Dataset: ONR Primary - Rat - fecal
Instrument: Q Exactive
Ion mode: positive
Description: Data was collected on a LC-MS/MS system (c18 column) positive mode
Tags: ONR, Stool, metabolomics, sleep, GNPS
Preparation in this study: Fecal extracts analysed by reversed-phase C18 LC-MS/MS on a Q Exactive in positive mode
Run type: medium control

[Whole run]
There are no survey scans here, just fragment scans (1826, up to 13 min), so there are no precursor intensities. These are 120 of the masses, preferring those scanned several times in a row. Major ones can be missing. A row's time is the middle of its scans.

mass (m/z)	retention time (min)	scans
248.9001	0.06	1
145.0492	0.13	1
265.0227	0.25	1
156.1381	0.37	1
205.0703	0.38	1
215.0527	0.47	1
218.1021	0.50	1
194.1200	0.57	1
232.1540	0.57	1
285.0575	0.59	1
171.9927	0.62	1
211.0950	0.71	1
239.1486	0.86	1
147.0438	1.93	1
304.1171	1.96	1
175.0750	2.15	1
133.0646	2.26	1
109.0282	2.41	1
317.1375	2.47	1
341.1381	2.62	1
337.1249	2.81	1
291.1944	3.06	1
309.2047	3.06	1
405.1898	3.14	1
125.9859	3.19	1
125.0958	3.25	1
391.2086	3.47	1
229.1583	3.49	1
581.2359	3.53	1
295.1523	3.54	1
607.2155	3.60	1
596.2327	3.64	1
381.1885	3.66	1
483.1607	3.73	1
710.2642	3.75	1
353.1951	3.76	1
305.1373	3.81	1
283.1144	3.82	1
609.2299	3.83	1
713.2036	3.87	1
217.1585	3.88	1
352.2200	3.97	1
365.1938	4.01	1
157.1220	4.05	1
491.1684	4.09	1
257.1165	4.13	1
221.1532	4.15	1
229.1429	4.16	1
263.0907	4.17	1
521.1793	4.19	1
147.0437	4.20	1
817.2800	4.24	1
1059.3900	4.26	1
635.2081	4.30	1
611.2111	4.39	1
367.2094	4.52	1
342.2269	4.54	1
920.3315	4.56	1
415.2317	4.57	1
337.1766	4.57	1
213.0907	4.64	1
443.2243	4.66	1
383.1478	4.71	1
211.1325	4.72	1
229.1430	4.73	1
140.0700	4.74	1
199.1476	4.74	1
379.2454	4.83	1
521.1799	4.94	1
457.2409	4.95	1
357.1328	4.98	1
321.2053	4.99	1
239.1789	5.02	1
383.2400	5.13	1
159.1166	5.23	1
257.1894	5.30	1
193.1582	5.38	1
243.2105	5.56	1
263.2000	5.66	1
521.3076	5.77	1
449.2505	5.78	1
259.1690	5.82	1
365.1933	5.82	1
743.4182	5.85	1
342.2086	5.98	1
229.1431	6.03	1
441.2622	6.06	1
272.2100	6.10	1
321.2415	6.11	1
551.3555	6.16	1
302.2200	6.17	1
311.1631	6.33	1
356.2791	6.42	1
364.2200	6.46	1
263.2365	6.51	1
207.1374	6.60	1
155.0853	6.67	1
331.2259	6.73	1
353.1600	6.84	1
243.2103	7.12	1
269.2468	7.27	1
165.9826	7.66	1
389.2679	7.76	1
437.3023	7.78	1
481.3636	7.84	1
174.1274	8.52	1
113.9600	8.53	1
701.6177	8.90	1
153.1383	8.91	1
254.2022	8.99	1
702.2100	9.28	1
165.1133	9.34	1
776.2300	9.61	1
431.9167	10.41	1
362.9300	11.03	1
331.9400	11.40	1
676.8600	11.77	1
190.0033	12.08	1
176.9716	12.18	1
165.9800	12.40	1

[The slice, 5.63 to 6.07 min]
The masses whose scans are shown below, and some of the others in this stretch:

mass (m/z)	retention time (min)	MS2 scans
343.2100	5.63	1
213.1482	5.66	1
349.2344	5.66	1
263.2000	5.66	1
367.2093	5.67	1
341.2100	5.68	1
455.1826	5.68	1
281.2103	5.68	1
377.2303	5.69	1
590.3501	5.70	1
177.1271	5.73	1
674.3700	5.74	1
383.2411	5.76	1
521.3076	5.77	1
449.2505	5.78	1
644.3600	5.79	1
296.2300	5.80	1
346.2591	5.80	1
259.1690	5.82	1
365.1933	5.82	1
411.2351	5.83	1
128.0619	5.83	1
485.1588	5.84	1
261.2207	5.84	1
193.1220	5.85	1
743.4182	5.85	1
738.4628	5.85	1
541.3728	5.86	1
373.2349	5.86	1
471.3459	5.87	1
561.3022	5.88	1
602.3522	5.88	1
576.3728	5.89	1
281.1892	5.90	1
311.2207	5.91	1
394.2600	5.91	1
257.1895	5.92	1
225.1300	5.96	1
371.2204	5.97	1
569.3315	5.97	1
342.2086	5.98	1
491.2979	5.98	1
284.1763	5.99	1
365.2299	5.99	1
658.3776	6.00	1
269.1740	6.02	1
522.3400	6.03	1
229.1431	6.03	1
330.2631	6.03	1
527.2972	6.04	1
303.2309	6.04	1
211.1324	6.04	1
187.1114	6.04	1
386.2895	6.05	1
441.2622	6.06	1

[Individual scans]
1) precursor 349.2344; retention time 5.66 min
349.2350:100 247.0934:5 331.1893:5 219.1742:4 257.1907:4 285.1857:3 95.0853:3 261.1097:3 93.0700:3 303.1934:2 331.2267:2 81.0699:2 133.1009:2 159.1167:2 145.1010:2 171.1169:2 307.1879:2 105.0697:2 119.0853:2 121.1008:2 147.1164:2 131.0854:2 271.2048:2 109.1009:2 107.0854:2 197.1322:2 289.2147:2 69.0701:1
Tentative composition C19H34NaO4+. This ion alone may not settle the call.
Peak formulas, by exact mass: 349.2350 C19H34NaO4+ precursor; 307.1879 C16H28NaO4+ (C3H6 lost); 303.1934 C17H28NaO3+ (C2H6O lost); 271.2048 C19H27O+; 257.1907 C18H25O+; 219.1742 C15H23O+; 171.1169 C13H15+; 159.1167 C12H15+; 147.1164 C11H15+; 145.1010 C11H13+; 133.1009 C10H13+; 131.0854 C10H11+; 121.1008 C9H13+; 119.0853 C9H11+; 109.1009 C8H13+; 107.0854 C8H11+; 105.0697 C8H9+; 95.0853 C7H11+; 93.0700 C7H9+; 81.0699 C6H9+; 69.0701 C5H9+

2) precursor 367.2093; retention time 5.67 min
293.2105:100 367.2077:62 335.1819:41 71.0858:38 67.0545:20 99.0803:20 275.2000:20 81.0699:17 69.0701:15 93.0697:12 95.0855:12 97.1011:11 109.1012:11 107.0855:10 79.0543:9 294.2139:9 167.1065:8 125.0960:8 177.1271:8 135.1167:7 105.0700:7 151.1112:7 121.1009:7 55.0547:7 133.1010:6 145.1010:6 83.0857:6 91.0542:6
Likely formula C18H32O6 ([M+Na]+, ion C18H32NaO6+).
Peak formulas, by exact mass: 367.2077 C18H32NaO6+ precursor; 335.1819 C17H28NaO5+ (CH4O lost); 293.2105 C18H29O3+; 275.2000 C18H27O2+; 177.1271 C12H17O+; 167.1065 C10H15O2+; 151.1112 C10H15O+; 145.1010 C11H13+; 135.1167 C10H15+; 133.1010 C10H13+; 125.0960 C8H13O+; 121.1009 C9H13+; 109.1012 C8H13+; 107.0855 C8H11+; 105.0700 C8H9+; 99.0803 C6H11O+; 97.1011 C7H13+; 95.0855 C7H11+; 93.0697 C7H9+; 91.0542 C7H7+; 83.0857 C6H11+; 81.0699 C6H9+; 79.0543 C6H7+; 71.0858 C5H11+; 69.0701 C5H9+; 67.0545 C5H7+; 55.0547 C4H7+

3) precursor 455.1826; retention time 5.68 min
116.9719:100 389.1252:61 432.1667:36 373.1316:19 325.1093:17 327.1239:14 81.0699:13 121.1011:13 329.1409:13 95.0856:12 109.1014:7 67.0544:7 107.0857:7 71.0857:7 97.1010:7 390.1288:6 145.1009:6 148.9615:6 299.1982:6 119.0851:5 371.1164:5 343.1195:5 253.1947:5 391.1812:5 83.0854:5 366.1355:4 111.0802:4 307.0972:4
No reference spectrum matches. Formula: undetermined. Small ions: 145.1009 C11H13+, 121.1011 C9H13+, 119.0851 C9H11+, 109.1014 C8H13+, 107.0857 C8H11+, 97.1010 C7H13+, 95.0856 C7H11+, 81.0699 C6H9+, 71.0857 C5H11+, 67.0544 C5H7+.

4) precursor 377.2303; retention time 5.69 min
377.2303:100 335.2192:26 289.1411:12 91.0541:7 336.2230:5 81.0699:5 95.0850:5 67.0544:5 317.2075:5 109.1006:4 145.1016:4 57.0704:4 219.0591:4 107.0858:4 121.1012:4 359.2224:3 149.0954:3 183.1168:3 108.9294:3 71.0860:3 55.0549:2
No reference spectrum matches. Ranked ion formulas (unconfirmed): C20H34NaO5+, score 0.09. Losses from the precursor: C2H2O to 335.2192. Small ions: 145.1016 C11H13+, 121.1012 C9H13+, 109.1006 C8H13+, 107.0858 C8H11+, 95.0850 C7H11+, 91.0541 C7H7+, 81.0699 C6H9+, 71.0860 C5H11+, 67.0544 C5H7+. Often a marker: 91.0541 (benzyl or tropylium); isomers are possible.

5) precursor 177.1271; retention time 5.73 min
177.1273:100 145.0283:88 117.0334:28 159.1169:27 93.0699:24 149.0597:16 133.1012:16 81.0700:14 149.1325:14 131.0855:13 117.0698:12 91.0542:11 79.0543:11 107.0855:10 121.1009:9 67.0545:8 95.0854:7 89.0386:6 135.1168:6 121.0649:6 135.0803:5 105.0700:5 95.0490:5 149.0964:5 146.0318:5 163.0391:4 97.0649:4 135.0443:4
The ion is C12H17O+.
Peak formulas, by exact mass: 177.1273 C12H17O+ precursor; 159.1169 C12H15+ (H2O lost); 149.1325 C11H17+ (CO lost); 149.0964 C10H13O+ (C2H4 lost); 135.1168 C10H15+ (C2H2O lost); 135.0803 C9H11O+ (C3H6 lost); 133.1012 C10H13+ (C2H4O lost); 131.0855 C10H11+ (C2H6O lost); 121.1009 C9H13+ (C3H4O lost); 121.0649 C8H9O+ (C4H8 lost); 117.0698 C9H9+ (C3H8O lost); 107.0855 C8H11+ (C4H6O lost); 105.0700 C8H9+ (C4H8O lost); 97.0649 C6H9O+ (C6H8 lost); 95.0854 C7H11+ (C5H6O lost); 95.0490 C6H7O+ (C6H10 lost); 93.0699 C7H9+ (C5H8O lost); 91.0542 C7H7+ (C5H10O lost); 89.0386 C7H5+ (C5H12O lost); 81.0700 C6H9+ (C6H8O lost); 79.0543 C6H7+ (C6H10O lost); 67.0545 C5H7+ (C7H10O lost)

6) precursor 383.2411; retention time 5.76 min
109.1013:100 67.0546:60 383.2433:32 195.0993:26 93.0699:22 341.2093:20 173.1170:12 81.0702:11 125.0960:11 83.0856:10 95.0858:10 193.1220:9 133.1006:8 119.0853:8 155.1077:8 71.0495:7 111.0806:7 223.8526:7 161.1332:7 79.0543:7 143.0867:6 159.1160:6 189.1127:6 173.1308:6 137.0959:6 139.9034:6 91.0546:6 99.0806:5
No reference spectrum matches. Ranked ion formulas (unconfirmed): C21H35O6+, score 0.25. Small ions: 173.1170 C9H17O3+, 137.0959 C9H13O+, 133.1006 C10H13+, 125.0960 C8H13O+, 119.0853 C9H11+, 111.0806 C7H11O+, 109.1013 C8H13+, 99.0806 C6H11O+, 95.0858 C7H11+, 93.0699 C7H9+, 91.0546 C7H7+, 83.0856 C6H11+, 81.0702 C6H9+, 79.0543 C6H7+, 71.0495 C4H7O+, 67.0546 C5H7+.

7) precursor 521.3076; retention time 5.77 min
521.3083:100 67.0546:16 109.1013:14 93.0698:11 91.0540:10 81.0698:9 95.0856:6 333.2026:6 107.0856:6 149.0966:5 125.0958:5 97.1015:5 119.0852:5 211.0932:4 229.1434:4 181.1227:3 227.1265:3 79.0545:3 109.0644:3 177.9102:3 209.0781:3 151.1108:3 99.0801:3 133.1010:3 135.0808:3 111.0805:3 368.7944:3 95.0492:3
Tentative composition C29H45O8+. This scan alone may not settle the call.
Peak formulas, by exact mass: 521.3083 C29H45O8+ precursor; 229.1434 C12H21O4+; 181.1227 C11H17O2+; 151.1108 C10H15O+; 149.0966 C10H13O+; 135.0808 C9H11O+; 133.1010 C10H13+; 125.0958 C8H13O+; 119.0852 C9H11+; 111.0805 C7H11O+; 109.1013 C8H13+; 109.0644 C7H9O+; 107.0856 C8H11+; 99.0801 C6H11O+; 97.1015 C7H13+; 95.0856 C7H11+; 95.0492 C6H7O+; 93.0698 C7H9+; 91.0540 C7H7+; 81.0698 C6H9+; 79.0545 C6H7+; 67.0546 C5H7+

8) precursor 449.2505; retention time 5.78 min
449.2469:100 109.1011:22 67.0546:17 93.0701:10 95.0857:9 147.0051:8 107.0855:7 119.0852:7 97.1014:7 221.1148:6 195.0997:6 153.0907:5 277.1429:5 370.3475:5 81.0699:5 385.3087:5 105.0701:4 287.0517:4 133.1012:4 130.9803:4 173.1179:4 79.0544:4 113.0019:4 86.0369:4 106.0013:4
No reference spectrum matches. Formula: undetermined. Small ions: 133.1012 C10H13+, 119.0852 C9H11+, 109.1011 C8H13+, 107.0855 C8H11+, 105.0701 C8H9+, 97.1014 C7H13+, 95.0857 C7H11+, 93.0701 C7H9+, 81.0699 C6H9+, 79.0544 C6H7+, 67.0546 C5H7+.

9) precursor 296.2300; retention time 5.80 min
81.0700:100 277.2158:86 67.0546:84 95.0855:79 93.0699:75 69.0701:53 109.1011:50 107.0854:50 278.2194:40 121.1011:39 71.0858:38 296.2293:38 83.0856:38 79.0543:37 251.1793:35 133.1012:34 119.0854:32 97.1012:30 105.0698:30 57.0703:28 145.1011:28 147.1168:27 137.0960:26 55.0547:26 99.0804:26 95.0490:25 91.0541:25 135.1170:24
Tentative composition C18H31O3+. The selected precursor is its M+1 isotope peak.

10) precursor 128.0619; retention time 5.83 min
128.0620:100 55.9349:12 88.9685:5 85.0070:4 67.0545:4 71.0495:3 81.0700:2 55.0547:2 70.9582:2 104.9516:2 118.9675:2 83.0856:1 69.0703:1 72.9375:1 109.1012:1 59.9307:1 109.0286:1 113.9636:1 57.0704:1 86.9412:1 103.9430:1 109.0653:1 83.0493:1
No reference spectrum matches. Formula: undetermined.

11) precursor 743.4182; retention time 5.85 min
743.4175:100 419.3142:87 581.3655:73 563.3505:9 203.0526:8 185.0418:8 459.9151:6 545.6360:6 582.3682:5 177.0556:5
Tentative composition C36H64NaO14+.
Peak formulas, by exact mass: 743.4175 C36H64NaO14+ precursor; 581.3655 C30H54NaO9+ (C6H10O5 lost); 203.0526 C6H12NaO6+; 185.0418 C6H10NaO5+

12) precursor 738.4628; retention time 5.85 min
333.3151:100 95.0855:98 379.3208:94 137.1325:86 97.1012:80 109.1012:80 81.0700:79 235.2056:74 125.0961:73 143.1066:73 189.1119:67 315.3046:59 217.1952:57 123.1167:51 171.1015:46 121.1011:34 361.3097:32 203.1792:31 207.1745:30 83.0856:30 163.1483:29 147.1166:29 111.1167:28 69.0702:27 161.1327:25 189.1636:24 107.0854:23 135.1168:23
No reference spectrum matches. Ranked ion formulas (unconfirmed): C36H68NO14+, score 0.43. Small ions: 171.1015 C9H15O3+, 163.1483 C12H19+, 161.1327 C12H17+, 147.1166 C11H15+, 143.1066 C8H15O2+, 137.1325 C10H17+, 135.1168 C10H15+, 125.0961 C8H13O+, 123.1167 C9H15+, 121.1011 C9H13+, 111.1167 C8H15+, 109.1012 C8H13+, 107.0854 C8H11+, 97.1012 C7H13+, 95.0855 C7H11+, 83.0856 C6H11+, 81.0700 C6H9+, 69.0702 C5H9+.

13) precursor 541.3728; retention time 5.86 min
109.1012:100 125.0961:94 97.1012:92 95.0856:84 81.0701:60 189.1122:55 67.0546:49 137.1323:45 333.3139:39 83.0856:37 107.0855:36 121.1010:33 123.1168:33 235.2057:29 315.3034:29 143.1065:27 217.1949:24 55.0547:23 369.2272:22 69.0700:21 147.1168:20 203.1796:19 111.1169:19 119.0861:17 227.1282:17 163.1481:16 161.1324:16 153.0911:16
Tentative composition C30H53O8+.
Peak formulas, by exact mass: 369.2272 C20H33O6+ (C10H20O2 lost); 333.3139 C23H41O+; 315.3034 C23H39+; 235.2057 C16H27O+; 227.1282 C12H19O4+; 217.1949 C16H25+; 203.1796 C15H23+; 189.1122 C9H17O4+; 163.1481 C12H19+; 161.1324 C12H17+; 153.0911 C9H13O2+; 147.1168 C11H15+; 143.1065 C8H15O2+; 137.1323 C10H17+; 125.0961 C8H13O+; 123.1168 C9H15+; 121.1010 C9H13+; 119.0861 C9H11+; 111.1169 C8H15+; 109.1012 C8H13+; 107.0855 C8H11+; 97.1012 C7H13+; 95.0856 C7H11+; 83.0856 C6H11+; 81.0701 C6H9+; 69.0700 C5H9+; 67.0546 C5H7+; 55.0547 C4H7+

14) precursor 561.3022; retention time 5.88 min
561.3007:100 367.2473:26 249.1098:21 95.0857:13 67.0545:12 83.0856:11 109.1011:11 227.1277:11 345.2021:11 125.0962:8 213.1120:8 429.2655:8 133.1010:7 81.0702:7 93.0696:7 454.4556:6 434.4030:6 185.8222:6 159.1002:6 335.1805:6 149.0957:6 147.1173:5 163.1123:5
Tentative composition C29H46NaO9+.
Peak formulas, by exact mass: 561.3007 C29H46NaO9+ precursor; 367.2473 C21H35O5+ (C8H11NaO4 lost); 249.1098 C12H18NaO4+; 227.1277 C12H19O4+; 213.1120 C11H17O4+; 163.1123 C11H15O+; 149.0957 C10H13O+; 147.1173 C11H15+; 133.1010 C10H13+; 125.0962 C8H13O+; 109.1011 C8H13+; 95.0857 C7H11+; 93.0696 C7H9+; 83.0856 C6H11+; 81.0702 C6H9+; 67.0545 C5H7+

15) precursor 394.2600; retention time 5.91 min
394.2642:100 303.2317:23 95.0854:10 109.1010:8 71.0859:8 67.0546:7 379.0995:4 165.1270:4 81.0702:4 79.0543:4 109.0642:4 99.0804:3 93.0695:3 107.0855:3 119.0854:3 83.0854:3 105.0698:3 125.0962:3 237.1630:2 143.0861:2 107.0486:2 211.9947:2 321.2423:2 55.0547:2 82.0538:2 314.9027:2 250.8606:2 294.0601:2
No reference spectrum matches. Formula: undetermined. Small ions: 165.1270 C11H17O+, 125.0962 C8H13O+, 119.0854 C9H11+, 109.1010 C8H13+, 107.0855 C8H11+, 107.0486 C7H7O+, 105.0698 C8H9+, 99.0804 C6H11O+, 95.0854 C7H11+, 93.0695 C7H9+, 83.0854 C6H11+, 81.0702 C6H9+, 79.0543 C6H7+, 71.0859 C5H11+, 67.0546 C5H7+, 55.0547 C4H7+.

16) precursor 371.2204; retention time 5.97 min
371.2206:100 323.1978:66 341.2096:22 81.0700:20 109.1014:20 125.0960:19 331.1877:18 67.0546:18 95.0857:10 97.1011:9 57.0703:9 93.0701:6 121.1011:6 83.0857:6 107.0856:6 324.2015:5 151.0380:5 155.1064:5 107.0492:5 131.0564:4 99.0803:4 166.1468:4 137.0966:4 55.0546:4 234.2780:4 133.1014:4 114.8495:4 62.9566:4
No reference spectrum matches. Formula: undetermined. Losses from the precursor: CH2O to 341.2096. Small ions: 155.1064 C9H15O2+, 133.1014 C10H13+, 125.0960 C8H13O+, 121.1011 C9H13+, 109.1014 C8H13+, 107.0856 C8H11+, 107.0492 C7H7O+, 99.0803 C6H11O+, 97.1011 C7H13+, 95.0857 C7H11+, 93.0701 C7H9+, 83.0857 C6H11+, 81.0700 C6H9+, 67.0546 C5H7+, 57.0703 C4H9+, 55.0546 C4H7+.

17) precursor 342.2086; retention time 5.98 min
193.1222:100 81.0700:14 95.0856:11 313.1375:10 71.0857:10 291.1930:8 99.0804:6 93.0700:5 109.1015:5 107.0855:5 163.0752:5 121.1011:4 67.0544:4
Tentative composition C18H32NO3S+.
Peak formulas, by exact mass: 193.1222 C12H17O2+ (C6H15NOS lost); 163.0752 C10H11O2+; 121.1011 C9H13+; 109.1015 C8H13+; 107.0855 C8H11+; 99.0804 C6H11O+; 95.0856 C7H11+; 93.0700 C7H9+; 81.0700 C6H9+; 71.0857 C5H11+; 67.0544 C5H7+

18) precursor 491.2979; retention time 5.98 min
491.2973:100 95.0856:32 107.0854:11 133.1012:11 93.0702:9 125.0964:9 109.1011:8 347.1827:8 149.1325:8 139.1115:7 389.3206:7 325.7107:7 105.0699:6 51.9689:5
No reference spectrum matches. Formula: undetermined. Small ions: 149.1325 C11H17+, 139.1115 C9H15O+, 133.1012 C10H13+, 125.0964 C8H13O+, 109.1011 C8H13+, 107.0854 C8H11+, 105.0699 C8H9+, 95.0856 C7H11+, 93.0702 C7H9+.

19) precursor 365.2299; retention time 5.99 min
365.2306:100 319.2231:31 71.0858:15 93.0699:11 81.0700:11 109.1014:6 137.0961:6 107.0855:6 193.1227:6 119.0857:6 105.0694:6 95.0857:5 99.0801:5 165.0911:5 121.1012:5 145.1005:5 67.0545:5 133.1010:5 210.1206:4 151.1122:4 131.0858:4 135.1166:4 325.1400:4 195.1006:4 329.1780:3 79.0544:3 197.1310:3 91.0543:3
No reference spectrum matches. Formula: undetermined. Small ions: 165.0911 C10H13O2+, 137.0961 C9H13O+, 135.1166 C10H15+, 133.1010 C10H13+, 131.0858 C10H11+, 121.1012 C9H13+, 119.0857 C9H11+, 109.1014 C8H13+, 107.0855 C8H11+, 105.0694 C8H9+, 99.0801 C6H11O+, 95.0857 C7H11+, 93.0699 C7H9+, 91.0543 C7H7+, 81.0700 C6H9+, 79.0544 C6H7+, 71.0858 C5H11+, 67.0545 C5H7+.

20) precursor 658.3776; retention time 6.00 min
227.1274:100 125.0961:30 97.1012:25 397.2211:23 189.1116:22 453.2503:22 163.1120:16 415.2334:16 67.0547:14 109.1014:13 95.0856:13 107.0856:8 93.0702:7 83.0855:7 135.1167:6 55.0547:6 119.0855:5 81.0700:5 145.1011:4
Likely formula C33H52O12 ([M+NH4]+, ion C33H56NO12+). This scan alone may not settle the call.
Peak formulas, by exact mass: 415.2334 C21H35O8+; 397.2211 C21H33O7+; 227.1274 C12H19O4+; 189.1116 C9H17O4+; 163.1120 C11H15O+; 145.1011 C11H13+; 135.1167 C10H15+; 125.0961 C8H13O+; 119.0855 C9H11+; 109.1014 C8H13+; 107.0856 C8H11+; 97.1012 C7H13+; 95.0856 C7H11+; 93.0702 C7H9+; 83.0855 C6H11+; 81.0700 C6H9+; 67.0547 C5H7+; 55.0547 C4H7+

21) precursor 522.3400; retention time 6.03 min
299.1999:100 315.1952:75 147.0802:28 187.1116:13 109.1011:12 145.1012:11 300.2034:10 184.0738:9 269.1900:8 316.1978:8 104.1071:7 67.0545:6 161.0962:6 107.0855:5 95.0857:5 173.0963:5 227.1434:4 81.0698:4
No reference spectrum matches. Formula: undetermined. Small ions: 145.1012 C11H13+, 109.1011 C8H13+, 107.0855 C8H11+, 104.1071 C5H14NO+, 67.0545 C5H7+.

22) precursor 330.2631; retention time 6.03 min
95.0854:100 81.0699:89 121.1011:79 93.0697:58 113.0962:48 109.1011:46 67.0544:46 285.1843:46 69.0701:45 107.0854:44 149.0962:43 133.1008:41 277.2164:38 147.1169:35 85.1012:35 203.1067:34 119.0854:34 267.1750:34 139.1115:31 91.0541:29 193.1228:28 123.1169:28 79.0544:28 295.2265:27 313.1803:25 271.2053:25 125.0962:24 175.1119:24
Tentatively CCCCCC1OC1CC1OC1CCCCCCCC(=O)O or a related isomer (C18H32O4, [M+NH4]+).
Peak formulas, by exact mass: 295.2265 C18H31O3+ (H2O + NH3 lost); 277.2164 C18H29O2+ (2 H2O + NH3 lost); 175.1119 C12H15O+; 149.0962 C10H13O+; 147.1169 C11H15+; 139.1115 C9H15O+ (C9H21NO3 lost); 133.1008 C10H13+; 125.0962 C8H13O+; 123.1169 C9H15+; 121.1011 C9H13+; 119.0854 C9H11+; 113.0962 C7H13O+; 109.1011 C8H13+; 107.0854 C8H11+; 95.0854 C7H11+; 93.0697 C7H9+; 91.0541 C7H7+; 85.1012 C6H13+; 81.0699 C6H9+; 79.0544 C6H7+; 69.0701 C5H9+; 67.0544 C5H7+
Chance of each structure for C18H32O4 [M+NH4]+: CCCCCC1OC1CC1OC1CCCCCCCC(=O)O (0.41); none of these (0.59)

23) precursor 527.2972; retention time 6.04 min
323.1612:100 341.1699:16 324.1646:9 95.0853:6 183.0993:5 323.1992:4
Tentative composition C29H44NaO7+.
Peak formulas, by exact mass: 323.1612 C19H24NaO3+; 183.0993 C8H16NaO3+; 95.0853 C7H11+

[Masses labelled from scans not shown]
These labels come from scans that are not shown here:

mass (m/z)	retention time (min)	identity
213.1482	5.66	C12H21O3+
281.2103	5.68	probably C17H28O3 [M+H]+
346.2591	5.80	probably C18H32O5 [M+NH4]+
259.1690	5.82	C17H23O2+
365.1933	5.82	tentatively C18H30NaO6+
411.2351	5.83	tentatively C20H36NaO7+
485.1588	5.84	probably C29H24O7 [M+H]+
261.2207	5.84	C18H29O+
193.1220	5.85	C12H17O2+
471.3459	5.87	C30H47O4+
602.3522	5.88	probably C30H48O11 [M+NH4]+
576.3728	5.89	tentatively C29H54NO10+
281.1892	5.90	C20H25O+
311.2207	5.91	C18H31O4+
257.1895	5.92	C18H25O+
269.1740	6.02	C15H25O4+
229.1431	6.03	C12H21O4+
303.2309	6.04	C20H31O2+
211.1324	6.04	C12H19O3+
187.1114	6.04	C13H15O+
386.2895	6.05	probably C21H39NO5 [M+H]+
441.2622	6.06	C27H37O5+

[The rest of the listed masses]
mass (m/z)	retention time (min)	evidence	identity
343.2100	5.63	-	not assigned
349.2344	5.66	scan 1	tentatively C19H34NaO4+
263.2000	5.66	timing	probably [M+H-H2O]+ of the molecule that gives 281.2103 (C17H28O3)
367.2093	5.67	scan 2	probably C18H32O6 [M+Na]+
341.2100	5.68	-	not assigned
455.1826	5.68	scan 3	not assigned
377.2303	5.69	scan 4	not assigned
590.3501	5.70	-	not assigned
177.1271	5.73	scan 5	C12H17O+
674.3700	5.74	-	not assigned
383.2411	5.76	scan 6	not assigned
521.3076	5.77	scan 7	tentatively C29H45O8+
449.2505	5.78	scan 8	not assigned
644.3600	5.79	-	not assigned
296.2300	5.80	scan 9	perhaps an isotope peak of C18H31O3+
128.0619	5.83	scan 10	not assigned
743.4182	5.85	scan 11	tentatively C36H64NaO14+
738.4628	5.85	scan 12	not assigned
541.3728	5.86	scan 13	tentatively C30H53O8+
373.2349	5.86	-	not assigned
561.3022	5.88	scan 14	tentatively C29H46NaO9+
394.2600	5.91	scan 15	not assigned
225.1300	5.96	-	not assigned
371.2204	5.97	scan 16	not assigned
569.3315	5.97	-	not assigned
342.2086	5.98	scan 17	tentatively C18H32NO3S+
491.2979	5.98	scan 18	not assigned
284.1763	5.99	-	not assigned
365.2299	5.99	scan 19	not assigned
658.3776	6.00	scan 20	probably C33H52O12 [M+NH4]+
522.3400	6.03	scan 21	not assigned
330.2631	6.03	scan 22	tentatively CCCCCC1OC1CC1OC1CCCCCCCC(=O)O or an isomer, C18H32O4 [M+NH4]+
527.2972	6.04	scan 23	tentatively C29H44NaO7+

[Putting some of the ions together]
- At 5.68 min, 2 masses probably come from one molecule, C17H28O3: 281.2103 [M+H]+ and 263.2000 [M+H-H2O]+.